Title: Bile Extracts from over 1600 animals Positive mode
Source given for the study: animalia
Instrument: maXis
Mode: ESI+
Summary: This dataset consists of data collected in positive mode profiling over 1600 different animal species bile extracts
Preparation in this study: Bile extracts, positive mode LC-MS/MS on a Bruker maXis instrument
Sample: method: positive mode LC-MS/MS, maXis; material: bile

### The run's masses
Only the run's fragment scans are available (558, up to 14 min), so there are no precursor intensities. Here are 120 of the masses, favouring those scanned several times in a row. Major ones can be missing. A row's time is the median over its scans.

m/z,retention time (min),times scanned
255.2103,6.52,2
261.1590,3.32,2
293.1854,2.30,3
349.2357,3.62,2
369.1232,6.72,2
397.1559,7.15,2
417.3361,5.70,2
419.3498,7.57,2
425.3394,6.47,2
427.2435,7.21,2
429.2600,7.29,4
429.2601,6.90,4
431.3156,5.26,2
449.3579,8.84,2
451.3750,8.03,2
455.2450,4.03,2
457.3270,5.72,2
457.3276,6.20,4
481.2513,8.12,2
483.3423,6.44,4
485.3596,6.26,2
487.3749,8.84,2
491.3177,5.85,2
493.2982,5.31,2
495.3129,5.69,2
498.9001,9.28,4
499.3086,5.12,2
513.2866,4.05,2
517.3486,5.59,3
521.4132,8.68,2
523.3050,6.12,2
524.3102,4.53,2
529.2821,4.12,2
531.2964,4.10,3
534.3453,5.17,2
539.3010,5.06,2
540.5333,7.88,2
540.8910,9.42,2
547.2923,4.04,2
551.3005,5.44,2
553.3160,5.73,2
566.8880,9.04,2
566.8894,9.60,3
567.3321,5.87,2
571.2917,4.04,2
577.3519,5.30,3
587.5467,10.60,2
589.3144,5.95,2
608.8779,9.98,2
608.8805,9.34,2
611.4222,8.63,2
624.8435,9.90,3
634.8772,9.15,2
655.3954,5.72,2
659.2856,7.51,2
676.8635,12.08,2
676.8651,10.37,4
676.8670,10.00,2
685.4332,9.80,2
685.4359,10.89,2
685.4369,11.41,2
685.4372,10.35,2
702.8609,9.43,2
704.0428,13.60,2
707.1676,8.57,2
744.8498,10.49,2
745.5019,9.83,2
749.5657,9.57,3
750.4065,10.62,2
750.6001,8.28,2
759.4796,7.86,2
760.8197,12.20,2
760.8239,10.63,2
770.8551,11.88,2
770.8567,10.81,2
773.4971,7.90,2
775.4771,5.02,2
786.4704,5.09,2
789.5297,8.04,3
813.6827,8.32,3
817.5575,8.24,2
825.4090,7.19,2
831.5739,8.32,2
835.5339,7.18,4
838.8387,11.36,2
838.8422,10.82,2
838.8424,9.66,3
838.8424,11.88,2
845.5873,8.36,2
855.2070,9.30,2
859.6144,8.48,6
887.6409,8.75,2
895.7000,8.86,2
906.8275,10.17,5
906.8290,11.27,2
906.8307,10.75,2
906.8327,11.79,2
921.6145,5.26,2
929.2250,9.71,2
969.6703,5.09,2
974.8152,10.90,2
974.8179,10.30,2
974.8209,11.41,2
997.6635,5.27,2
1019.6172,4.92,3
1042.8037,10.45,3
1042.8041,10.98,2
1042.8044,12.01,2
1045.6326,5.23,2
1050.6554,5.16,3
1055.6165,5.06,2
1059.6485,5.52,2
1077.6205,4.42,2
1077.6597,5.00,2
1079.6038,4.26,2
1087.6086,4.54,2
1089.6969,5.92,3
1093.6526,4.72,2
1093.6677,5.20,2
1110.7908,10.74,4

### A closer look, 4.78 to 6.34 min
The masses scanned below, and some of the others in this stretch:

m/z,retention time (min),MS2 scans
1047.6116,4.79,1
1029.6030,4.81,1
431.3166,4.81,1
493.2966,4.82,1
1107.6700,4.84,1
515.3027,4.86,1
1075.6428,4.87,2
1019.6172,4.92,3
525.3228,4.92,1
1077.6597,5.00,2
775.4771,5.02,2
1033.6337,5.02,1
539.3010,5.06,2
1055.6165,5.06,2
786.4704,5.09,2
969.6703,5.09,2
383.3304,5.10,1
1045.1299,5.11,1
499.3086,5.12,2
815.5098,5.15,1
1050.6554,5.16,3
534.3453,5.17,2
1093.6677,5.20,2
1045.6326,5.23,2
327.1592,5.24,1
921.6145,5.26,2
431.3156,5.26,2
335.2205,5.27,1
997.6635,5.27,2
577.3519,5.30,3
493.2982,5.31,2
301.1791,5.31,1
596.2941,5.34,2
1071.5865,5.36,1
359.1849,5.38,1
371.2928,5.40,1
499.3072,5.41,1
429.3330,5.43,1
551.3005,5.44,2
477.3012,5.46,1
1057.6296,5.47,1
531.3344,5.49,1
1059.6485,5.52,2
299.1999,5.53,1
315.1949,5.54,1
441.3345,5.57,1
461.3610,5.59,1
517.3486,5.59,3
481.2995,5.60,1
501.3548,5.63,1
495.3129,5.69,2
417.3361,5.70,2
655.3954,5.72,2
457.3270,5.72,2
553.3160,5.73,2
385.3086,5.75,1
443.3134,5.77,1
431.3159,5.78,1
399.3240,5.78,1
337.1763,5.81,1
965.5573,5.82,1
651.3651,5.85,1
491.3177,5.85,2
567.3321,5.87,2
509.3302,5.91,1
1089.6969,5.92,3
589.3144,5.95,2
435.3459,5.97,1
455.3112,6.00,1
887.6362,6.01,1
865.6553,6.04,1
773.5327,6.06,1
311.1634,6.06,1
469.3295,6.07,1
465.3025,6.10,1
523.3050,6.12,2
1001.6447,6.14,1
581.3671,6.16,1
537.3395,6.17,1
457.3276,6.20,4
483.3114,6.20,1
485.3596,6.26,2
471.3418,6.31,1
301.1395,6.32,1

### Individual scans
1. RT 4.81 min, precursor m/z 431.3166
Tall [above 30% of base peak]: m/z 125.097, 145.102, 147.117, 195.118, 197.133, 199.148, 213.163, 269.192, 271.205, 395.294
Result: Level 3: related to the [M+H-2H2O]+ ion of Anhydroscymnol, CC(CCC1OCC1CO)C1CCC2C3C(O)CC4CC(O)CCC4(C)C3CC(O)C12C, with +O (+15.9949 Da). (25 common, 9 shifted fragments) Ion formula C27H43O4+. The formula is firmer than the structure.
Assigned peaks: 125.097 C8H13O+; 145.102 C11H13+; 147.117 C11H15+; 197.133 C15H17+; 199.148 C15H19+; 213.163 C16H21+; 271.205 C19H27O+ (loss of C8H16O3); 395.294 C27H39O2+ (loss of 2 H2O)

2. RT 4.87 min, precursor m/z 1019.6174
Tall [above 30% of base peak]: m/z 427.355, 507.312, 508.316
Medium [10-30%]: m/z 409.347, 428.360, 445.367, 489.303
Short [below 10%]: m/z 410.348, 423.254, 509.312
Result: Ion formula probably C48H97N2O16P2+. Another ion of the same compound would help confirm this.

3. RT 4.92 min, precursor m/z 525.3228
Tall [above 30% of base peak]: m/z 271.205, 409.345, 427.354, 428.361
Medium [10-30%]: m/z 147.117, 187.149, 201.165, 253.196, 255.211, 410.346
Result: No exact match. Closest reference: a known compound, CC(CCCC(C)(O)COS(=O)(=O)O)C1CCC2C3C(O)CC4CC(O)CCC4(C)C3CC(O)C12C ([M+H-2H2O]+ 497.2931), shifted by +28.0313 (+C2H4). (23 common, 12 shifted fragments) That gives C29H49O6S+. Treat the relationship as a lead only.
Assigned peaks: 147.117 C11H15+; 187.149 C14H19+; 255.211 C19H27+; 427.354 C29H47O2+ (loss of H2O4S)

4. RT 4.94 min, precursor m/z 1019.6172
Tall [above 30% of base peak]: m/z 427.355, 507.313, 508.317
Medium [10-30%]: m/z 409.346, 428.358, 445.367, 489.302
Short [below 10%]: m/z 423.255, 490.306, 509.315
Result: Ion formula probably C48H97N2O16P2+. Another ion of the same compound would help confirm this.

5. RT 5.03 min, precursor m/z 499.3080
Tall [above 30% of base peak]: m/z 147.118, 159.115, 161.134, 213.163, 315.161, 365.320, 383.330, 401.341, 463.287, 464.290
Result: Ion formula C27H47O6S+; adduct and structure open. Class: Steroids and steroid derivatives.
Assigned peaks: 147.118 C11H15+; 161.134 C12H17+; 213.163 C16H21+; 315.161 C16H27O4S+ (loss of C11H20O2); 365.320 C24H45S+ (loss of C3H2O6); 383.330 C24H47OS+ (loss of C3O5); 401.341 C27H45O2+ (loss of H2O4S); 463.287 C27H43O4S+ (loss of 2 H2O)

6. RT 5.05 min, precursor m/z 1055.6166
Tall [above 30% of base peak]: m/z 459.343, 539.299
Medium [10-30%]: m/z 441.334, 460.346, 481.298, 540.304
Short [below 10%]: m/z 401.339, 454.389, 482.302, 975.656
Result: Ion formula probably C54H96NaO14S2+.
Assigned peaks: 975.656 C54H96NaO11S+ (loss of SO3)

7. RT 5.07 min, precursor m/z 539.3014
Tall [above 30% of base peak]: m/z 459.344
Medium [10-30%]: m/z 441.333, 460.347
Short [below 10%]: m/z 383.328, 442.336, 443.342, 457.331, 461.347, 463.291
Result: Ion C27H48NaO7S+, likely [M+Na]+ of C27H48O7S; structure open. Class: Steroids and steroid derivatives.
Assigned peaks: 441.333 C27H46NaO3+ (loss of H2O4S); 459.344 C27H48NaO4+ (loss of SO3)

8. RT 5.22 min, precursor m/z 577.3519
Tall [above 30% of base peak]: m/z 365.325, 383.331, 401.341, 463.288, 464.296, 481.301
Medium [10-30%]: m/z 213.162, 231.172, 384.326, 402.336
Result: Candidate ion formulas, none certain: C33H53O6S+, score 0.09. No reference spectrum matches.

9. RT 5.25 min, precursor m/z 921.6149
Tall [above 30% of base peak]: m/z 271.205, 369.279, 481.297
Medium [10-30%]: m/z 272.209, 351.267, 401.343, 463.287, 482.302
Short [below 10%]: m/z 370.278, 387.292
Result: Ion formula C52H86N2NaO10+; adduct and structure open. This scan alone may not settle the call.
Assigned peaks: 401.343 C27H45O2+

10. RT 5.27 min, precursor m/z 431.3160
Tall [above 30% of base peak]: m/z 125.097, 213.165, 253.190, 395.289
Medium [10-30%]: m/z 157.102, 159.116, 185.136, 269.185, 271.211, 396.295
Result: Ion formula C27H43O4+; adduct and structure open.

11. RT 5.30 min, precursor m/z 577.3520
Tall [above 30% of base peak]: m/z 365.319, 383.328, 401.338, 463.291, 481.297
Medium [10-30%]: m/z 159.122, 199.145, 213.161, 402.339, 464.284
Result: By mass alone: 159.122 C6H15N4O+. No confident formula. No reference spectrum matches.

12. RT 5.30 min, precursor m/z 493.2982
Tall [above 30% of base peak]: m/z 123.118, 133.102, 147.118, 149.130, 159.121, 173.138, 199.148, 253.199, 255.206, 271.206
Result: Ion formula probably C28H45O5S+.
Assigned peaks: 123.118 C9H15+; 133.102 C10H13+; 147.118 C8H19S+; 159.121 C9H19S+; 199.148 C15H19+; 253.199 C16H29S+

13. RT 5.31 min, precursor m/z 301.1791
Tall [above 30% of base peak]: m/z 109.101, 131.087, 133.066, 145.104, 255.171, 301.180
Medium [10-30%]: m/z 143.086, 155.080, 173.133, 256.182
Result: Ion formula probably C19H25O3+. This scan alone may not settle the call.
Assigned peaks: 109.101 C8H13+ (loss of C11H12O3); 131.087 C10H11+ (loss of C9H14O3); 133.066 C9H9O+ (loss of C10H16O2); 143.086 C11H11+ (loss of C8H14O3); 173.133 C13H17+ (loss of C6H8O3); 301.180 precursor

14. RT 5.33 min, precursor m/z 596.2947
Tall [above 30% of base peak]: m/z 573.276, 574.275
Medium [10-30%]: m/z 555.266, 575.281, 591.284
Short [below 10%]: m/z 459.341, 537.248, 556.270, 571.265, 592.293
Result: Ion formula probably C29H51KNO7S+. Another ion of the same compound would help confirm this. Much of the strong signal is not assigned to this ion.

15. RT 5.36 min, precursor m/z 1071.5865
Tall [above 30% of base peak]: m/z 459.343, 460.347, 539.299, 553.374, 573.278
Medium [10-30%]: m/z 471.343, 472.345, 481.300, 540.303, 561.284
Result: Ion formula probably C54H96KO14S2+. Another ion of the same compound would help confirm this.

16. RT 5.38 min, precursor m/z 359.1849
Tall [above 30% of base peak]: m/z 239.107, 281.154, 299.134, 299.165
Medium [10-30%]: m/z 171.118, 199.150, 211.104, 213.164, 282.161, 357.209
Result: Ion formula C21H27O5+; adduct and structure open.
Assigned peaks: 171.118 C13H15+ (loss of C8H12O5); 213.164 C16H21+ (loss of C5H6O5); 239.107 C16H15O2+ (loss of C5H12O3); 281.154 C19H21O2+ (loss of C2H6O3); 299.165 C19H23O3+ (loss of C2H4O2)

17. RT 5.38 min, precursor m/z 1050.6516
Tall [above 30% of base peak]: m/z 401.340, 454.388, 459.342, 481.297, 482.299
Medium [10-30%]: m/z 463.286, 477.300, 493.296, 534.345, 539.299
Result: Ion C54H100NO14S2+, likely [2M+NH4]+ of C27H48O7S; structure open. Class: Steroids and steroid derivatives. Another ion of the same compound would help confirm this.
Assigned peaks: 454.388 C27H52NO4+; 459.342 C29H47O4+

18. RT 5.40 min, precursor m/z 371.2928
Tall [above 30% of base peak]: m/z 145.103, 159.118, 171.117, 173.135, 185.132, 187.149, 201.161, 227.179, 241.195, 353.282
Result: Ion formula C25H39O2+; adduct and structure open. Class: Steroids and steroid derivatives.
Structure candidates, most likely first: 26,27-dinor-3,6,12-trihydroxy-5-cholestan-24-one, CC(=O)CCC(C)C1CCC2C3C(O)CC4CC(O)CCC4(C)C3CC(O)C12C as [M+H-2H2O]+, p=0.11; CC(C=O)CC(C)C1CCC2C3C(O)CC4CC(O)CCC4(C)C3CC(O)C12C as [M+H-2H2O]+, p=0.07; CC(=O)CCC(C)C1CCC2=C3CCC4CC(O)CCC4(C)C3CC(O)C21C as [M+H-H2O]+, p=0.06; other, p=0.76
Assigned peaks: 171.117 C13H15+; 185.132 C14H17+ (loss of C11H22O2); 187.149 C14H19+ (loss of C11H20O2); 227.179 C17H23+ (loss of C8H16O2); 241.195 C18H25+ (loss of C7H14O2); 353.282 C25H37O+ (loss of H2O)

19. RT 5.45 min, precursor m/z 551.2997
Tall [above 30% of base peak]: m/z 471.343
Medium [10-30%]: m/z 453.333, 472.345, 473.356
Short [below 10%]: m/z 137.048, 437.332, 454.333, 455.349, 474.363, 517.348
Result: Ion C28H48NaO7S+, likely [M+Na]+ of C28H48O7S; structure open. Class: Steroids and steroid derivatives.
Assigned peaks: 453.333 C28H46NaO3+ (loss of H2O4S); 455.349 C28H48NaO3+ (loss of O4S); 471.343 C28H48NaO4+ (loss of SO3)

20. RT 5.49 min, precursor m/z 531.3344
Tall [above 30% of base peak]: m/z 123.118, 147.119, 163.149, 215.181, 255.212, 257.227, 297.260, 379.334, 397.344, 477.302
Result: Ion C28H51O7S+, likely [M+H]+ of C28H50O7S; structure open. Class: Steroids and steroid derivatives.
Assigned peaks: 123.118 C9H15+; 147.119 C8H19S+; 163.149 C12H19+; 215.181 C13H27S+; 297.260 C19H37S+; 477.302 C28H45O4S+ (loss of 3 H2O)

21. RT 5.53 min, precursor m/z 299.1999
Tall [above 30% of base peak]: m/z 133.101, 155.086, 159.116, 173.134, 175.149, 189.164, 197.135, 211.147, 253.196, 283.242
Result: Ion formula C20H27O2+; adduct and structure open.
Assigned peaks: 133.101 C10H13+ (loss of C10H14O2); 155.086 C12H11+ (loss of C8H16O2); 159.116 C12H15+ (loss of C8H12O2); 175.149 C13H19+ (loss of C7H8O2); 189.164 C14H21+ (loss of C6H6O2); 211.147 C16H19+ (loss of C4H8O2); 253.196 C19H25+ (loss of CH2O2)

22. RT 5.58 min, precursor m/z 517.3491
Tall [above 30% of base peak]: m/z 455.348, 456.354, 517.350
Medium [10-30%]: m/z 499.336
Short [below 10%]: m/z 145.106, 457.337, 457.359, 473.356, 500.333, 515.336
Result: Ion C29H50NaO6+, likely [M+Na]+ of C29H50O6; structure open.
Assigned peaks: 455.348 C28H48NaO3+ (loss of CH2O3); 473.356 C28H50NaO4+ (loss of CO2); 499.336 C29H48NaO5+ (loss of H2O); 517.350 precursor

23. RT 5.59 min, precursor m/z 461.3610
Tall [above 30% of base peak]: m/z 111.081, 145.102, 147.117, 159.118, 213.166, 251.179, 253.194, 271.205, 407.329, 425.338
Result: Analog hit: a known compound | CC(CCC(O)CCO)C1CCC2C3C(O)CC4CC(O)CCC4(C)C3CC(O)C12C | [M+H-2H2O]+ | delta +58.0419 | +C3H6O. (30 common, 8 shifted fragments) That gives C29H49O4+. The link is tentative.
Assigned peaks: 145.102 C11H13+; 147.117 C11H15+; 159.118 C12H15+; 253.194 C19H25+; 271.205 C19H27O+ (loss of C10H22O3); 407.329 C29H43O+ (loss of 3 H2O); 425.338 C29H45O2+ (loss of 2 H2O)

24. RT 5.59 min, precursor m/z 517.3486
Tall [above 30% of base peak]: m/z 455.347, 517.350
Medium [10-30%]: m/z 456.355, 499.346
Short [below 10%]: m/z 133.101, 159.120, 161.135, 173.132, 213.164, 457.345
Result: Ion C29H50NaO6+, likely [M+Na]+ of C29H50O6; structure open. This scan alone may not settle the call.
Assigned peaks: 133.101 C10H13+; 173.132 C13H17+; 213.164 C16H21+; 455.347 C28H48NaO3+ (loss of CH2O3)

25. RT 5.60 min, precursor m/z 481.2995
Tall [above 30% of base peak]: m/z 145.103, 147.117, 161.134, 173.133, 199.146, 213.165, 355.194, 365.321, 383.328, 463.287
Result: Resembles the [M+H-H2O]+ spectrum of CARP toxin (CC(CCCC(CO)COS(=O)(=O)O)C1CCC2C3C(O)CC4CC(O)CCC4(C)C3CC(O)C12C, m/z 515.3037); the precursor differs by -H2O2. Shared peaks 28, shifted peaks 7. Ion formula C27H45O5S+. The scaffold is a hypothesis.
Assigned peaks: 145.103 C8H17S+; 147.117 C11H15+; 173.133 C13H17+; 199.146 C15H19+; 365.321 C24H45S+ (loss of C3O5); 383.328 C27H43O+ (loss of H2O4S)

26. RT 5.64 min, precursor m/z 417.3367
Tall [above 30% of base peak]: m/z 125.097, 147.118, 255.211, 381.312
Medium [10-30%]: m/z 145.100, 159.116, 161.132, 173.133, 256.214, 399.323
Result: Ion formula C27H45O3+; adduct and structure open. Class: Steroids and steroid derivatives. This scan alone may not settle the call.
Assigned peaks: 125.097 C8H13O+; 145.100 C11H13+; 147.118 C11H15+; 159.116 C12H15+; 161.132 C12H17+; 173.133 C13H17+; 255.211 C19H27+ (loss of C8H18O3); 381.312 C27H41O+ (loss of 2 H2O); 399.323 C27H43O2+ (loss of H2O)

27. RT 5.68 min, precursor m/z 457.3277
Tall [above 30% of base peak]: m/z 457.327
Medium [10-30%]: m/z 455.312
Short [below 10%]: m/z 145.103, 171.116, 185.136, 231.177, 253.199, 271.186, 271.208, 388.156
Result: Ion formula probably C27H46NaO4+. Another ion of the same compound would help confirm this.

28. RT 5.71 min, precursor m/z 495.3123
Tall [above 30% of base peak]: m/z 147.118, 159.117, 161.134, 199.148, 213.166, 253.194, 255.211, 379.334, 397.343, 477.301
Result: Ion C28H47O5S+, likely [M+H-2H2O]+ of C28H50O7S; structure open. Class: Steroids and steroid derivatives.
Structure candidates for C28H50O7S [M+H-2H2O]+, most likely first: CC(CCCCC(C)C1CCC2C3C(O)CC4CC(O)CCC4(C)C3CC(O)C12C)COS(=O)(=O)O (in silico), p=0.06; CC(C)C(CCCC(C)C1CCC2C3C(O)CC4CC(O)CCC4(C)C3CC(O)C12C)OS(=O)(=O)O (in silico), p=0.03; CC(CCC(C)C1CCC2C3C(O)CC4CC(O)CCC4(C)C3CC(O)C12C)C(C)COS(=O)(=O)O (in silico), p=0.03; other, p=0.88
Assigned peaks: 147.118 C11H15+; 159.117 C12H15+; 161.134 C12H17+; 199.148 C15H19+; 213.166 C13H25S+; 253.194 C19H25+; 255.211 C19H27+; 397.343 C28H45O+ (loss of H2O4S); 477.301 C28H45O4S+ (loss of H2O)

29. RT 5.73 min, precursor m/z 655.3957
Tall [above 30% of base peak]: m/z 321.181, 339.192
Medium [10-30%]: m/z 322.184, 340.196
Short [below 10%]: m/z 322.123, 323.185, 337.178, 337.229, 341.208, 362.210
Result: Ion formula probably C40H56NaO6+.
Assigned peaks: 339.192 C20H28NaO3+

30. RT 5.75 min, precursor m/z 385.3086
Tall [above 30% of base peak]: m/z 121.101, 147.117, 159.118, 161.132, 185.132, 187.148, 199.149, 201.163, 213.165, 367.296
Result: Ion formula C26H41O2+; adduct and structure open. Class: Steroids and steroid derivatives.
Assigned peaks: 121.101 C9H13+; 147.117 C11H15+; 161.132 C12H17+; 185.132 C14H17+; 187.148 C14H19+ (loss of C12H22O2); 199.149 C15H19+ (loss of C11H22O2); 201.163 C15H21+ (loss of C11H20O2); 213.165 C16H21+ (loss of C10H20O2); 367.296 C26H39O+ (loss of H2O)

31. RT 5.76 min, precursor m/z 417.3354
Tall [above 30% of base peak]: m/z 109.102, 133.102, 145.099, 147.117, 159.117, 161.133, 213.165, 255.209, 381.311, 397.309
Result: Ion formula C27H45O3+; adduct and structure open. Class: Steroids and steroid derivatives.
Assigned peaks: 109.102 C8H13+; 133.102 C10H13+; 147.117 C11H15+; 159.117 C12H15+; 161.133 C12H17+; 213.165 C16H21+; 255.209 C19H27+ (loss of C8H18O3); 381.311 C27H41O+ (loss of 2 H2O)

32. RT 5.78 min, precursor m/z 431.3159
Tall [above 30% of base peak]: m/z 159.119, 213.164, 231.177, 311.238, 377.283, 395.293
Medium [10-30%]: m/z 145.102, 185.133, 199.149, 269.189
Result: Ion formula C27H43O4+; adduct and structure open.
Assigned peaks: 145.102 C11H13+; 185.133 C14H17+; 199.149 C15H19+; 213.164 C16H21+; 269.189 C19H25O+ (loss of C8H18O3); 311.238 C22H31O+ (loss of C5H12O3); 377.283 C27H37O+ (loss of 3 H2O); 395.293 C27H39O2+ (loss of 2 H2O)

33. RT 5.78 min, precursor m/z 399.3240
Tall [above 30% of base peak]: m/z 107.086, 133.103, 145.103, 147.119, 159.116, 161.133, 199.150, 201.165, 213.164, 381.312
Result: Ion formula C27H43O2+; adduct and structure open. Class: Steroids and steroid derivatives.
Assigned peaks: 107.086 C8H11+; 159.116 C12H15+; 161.133 C12H17+; 199.150 C15H19+; 201.165 C15H21+ (loss of C12H22O2); 213.164 C16H21+ (loss of C11H22O2); 381.312 C27H41O+ (loss of H2O)

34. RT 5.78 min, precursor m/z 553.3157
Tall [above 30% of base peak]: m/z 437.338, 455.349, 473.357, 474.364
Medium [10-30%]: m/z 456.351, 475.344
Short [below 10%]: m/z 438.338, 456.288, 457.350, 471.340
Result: Ion C28H50NaO7S+, likely [M+Na]+ of C28H50O7S; structure open. Class: Steroids and steroid derivatives.
Assigned peaks: 437.338 C25H50NaO2S+ (loss of C3O5); 455.349 C28H48NaO3+ (loss of H2O4S); 471.340 C28H48NaO4+ (loss of H2O3S); 473.357 C28H50NaO4+ (loss of SO3)

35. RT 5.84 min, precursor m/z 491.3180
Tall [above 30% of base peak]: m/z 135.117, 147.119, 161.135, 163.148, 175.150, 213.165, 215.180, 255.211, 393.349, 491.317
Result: Candidate ion formulas, none certain: C29H47O4S+, score 0.51. Assuming C29H47O4S+: fragment formulas: 393.349 C29H45+, 255.211 C19H27+, 215.180 C16H23+, 175.150 C10H23S+, 163.148 C12H19+, 161.135 C9H21S+, 147.119 C8H19S+, 135.117 C10H15+. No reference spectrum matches.

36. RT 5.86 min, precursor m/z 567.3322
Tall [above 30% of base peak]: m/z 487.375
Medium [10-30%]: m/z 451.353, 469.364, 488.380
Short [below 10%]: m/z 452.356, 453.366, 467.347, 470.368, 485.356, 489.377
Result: Ion formula probably C29H52NaO7S+. Class: Steroids and steroid derivatives.
Assigned peaks: 451.353 C26H52NaO2S+ (loss of C3O5); 469.364 C29H50NaO3+ (loss of H2O4S); 487.375 C29H52NaO4+ (loss of SO3)

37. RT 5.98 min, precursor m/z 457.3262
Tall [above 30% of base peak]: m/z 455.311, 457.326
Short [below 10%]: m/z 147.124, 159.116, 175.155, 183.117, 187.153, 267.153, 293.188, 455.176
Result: Ion formula probably C29H45O4+. This scan alone may not settle the call.

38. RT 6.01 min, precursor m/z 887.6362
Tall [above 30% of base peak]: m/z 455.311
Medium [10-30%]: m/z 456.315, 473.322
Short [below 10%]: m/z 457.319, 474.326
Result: Ion formula C54H88NaO8+; adduct and structure open.

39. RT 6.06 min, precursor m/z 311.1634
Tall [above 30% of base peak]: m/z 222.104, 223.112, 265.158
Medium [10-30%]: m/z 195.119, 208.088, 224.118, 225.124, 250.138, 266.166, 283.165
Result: Ion formula C20H23O3+; adduct and structure open.
Assigned peaks: 223.112 C16H15O+ (loss of C4H8O2); 265.158 C19H21O+ (loss of CH2O2)

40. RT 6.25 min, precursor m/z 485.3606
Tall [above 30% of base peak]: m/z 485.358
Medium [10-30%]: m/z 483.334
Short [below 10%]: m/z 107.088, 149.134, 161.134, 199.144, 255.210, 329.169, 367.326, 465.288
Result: Ion formula probably C31H49O4+.

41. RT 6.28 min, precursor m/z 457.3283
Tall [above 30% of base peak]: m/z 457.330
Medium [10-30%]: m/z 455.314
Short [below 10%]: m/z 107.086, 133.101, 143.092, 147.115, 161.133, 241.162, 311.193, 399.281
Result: Ion formula C29H45O4+; adduct and structure open. This scan alone may not settle the call.

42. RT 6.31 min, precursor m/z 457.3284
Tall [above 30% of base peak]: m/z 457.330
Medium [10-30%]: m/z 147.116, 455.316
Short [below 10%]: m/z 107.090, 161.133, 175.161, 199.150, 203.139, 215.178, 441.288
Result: Ion formula probably C29H45O4+. This scan alone may not settle the call.

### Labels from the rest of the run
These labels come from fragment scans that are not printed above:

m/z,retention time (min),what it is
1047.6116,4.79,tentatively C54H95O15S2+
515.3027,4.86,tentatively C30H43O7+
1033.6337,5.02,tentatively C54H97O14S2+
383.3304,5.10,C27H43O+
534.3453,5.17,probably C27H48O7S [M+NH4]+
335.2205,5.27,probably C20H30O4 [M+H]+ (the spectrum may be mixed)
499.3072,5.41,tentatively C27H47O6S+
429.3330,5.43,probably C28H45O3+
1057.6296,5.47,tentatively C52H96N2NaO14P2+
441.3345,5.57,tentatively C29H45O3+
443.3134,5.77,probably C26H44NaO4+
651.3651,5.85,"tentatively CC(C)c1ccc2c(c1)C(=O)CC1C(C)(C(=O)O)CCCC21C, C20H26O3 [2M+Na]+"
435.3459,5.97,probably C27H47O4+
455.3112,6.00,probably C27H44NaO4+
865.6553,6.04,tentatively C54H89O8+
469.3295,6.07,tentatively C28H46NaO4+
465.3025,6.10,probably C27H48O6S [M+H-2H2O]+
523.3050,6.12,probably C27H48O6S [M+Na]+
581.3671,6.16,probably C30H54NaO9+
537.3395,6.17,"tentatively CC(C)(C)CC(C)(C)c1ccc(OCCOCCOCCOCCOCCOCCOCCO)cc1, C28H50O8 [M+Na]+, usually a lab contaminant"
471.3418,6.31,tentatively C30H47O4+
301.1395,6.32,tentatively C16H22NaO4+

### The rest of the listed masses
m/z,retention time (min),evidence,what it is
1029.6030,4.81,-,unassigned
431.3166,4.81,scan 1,C27H43O4+
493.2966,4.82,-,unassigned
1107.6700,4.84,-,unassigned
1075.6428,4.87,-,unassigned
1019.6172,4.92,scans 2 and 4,tentatively C48H97N2O16P2+
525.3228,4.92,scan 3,C29H49O6S+
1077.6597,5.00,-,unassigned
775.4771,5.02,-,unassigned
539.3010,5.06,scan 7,probably C27H48O7S [M+Na]+
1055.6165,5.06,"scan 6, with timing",probably [2M+Na]+ of the molecule that gives 539.3010 (C27H48O7S)
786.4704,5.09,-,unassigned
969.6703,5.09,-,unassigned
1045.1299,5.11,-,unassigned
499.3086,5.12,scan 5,C27H47O6S+
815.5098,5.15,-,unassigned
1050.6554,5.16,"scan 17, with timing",probably [2M+NH4]+ of the molecule that gives 534.3453 (C27H48O7S)
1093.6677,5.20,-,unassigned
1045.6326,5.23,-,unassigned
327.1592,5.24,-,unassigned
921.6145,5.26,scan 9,probably C52H86N2NaO10+
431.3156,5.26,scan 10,probably C27H43O4+
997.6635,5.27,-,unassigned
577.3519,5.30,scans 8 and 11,unassigned
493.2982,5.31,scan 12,tentatively C28H45O5S+
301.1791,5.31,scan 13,tentatively C19H25O3+
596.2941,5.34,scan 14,tentatively C29H51KNO7S+ (the spectrum may be mixed)
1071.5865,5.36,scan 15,tentatively C54H96KO14S2+
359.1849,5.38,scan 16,C21H27O5+
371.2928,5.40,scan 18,C25H39O2+
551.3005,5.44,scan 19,probably C28H48O7S [M+Na]+
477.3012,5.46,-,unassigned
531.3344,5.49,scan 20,probably C28H50O7S [M+H]+
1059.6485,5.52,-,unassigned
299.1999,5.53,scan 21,C20H27O2+
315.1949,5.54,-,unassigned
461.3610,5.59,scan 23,C29H49O4+
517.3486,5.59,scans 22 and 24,probably C29H50O6 [M+Na]+
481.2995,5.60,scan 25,C27H45O5S+
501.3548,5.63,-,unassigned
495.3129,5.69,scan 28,probably C28H50O7S [M+H-2H2O]+
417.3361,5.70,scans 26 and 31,probably C27H45O3+
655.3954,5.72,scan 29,tentatively C40H56NaO6+
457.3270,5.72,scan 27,tentatively C27H46NaO4+
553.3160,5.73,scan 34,probably C28H50O7S [M+Na]+
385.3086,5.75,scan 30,C26H41O2+
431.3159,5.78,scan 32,C27H43O4+
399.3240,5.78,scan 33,C27H43O2+
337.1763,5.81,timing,probably [M+Na]+ of the molecule that gives 651.3651 (tentatively CC(C)c1ccc2c(c1)C(=O)CC1C(C)(C(=O)O)CCCC21C)
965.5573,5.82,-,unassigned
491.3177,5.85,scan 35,unassigned
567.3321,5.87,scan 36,tentatively C29H52NaO7S+
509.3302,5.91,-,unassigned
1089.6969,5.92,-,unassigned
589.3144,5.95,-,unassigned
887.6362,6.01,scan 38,C54H88NaO8+
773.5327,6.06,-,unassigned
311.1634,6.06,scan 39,C20H23O3+
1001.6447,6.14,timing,probably [2M+H]+ of the molecule that gives 465.3025 (C27H48O6S)
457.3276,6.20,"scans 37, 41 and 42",tentatively C29H45O4+
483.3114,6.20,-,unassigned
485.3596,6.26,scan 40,tentatively C31H49O4+

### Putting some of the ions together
- At 5.06 min, 2 masses probably come from one molecule, C27H48O7S: 539.3010 [M+Na]+ and 1055.6165 [2M+Na]+.
- At 5.17 min, 2 masses probably come from one molecule, C27H48O7S: 534.3453 [M+NH4]+ and 1050.6554 [2M+NH4]+.
- At 5.85 min, 2 masses probably come from one molecule, tentatively CC(C)c1ccc2c(c1)C(=O)CC1C(C)(C(=O)O)CCCC21C (C20H26O3): 651.3651 [2M+Na]+ and 337.1763 [M+Na]+.
- At 6.10 min, 2 masses probably come from one molecule, C27H48O6S: 465.3025 [M+H-2H2O]+ and 1001.6447 [2M+H]+.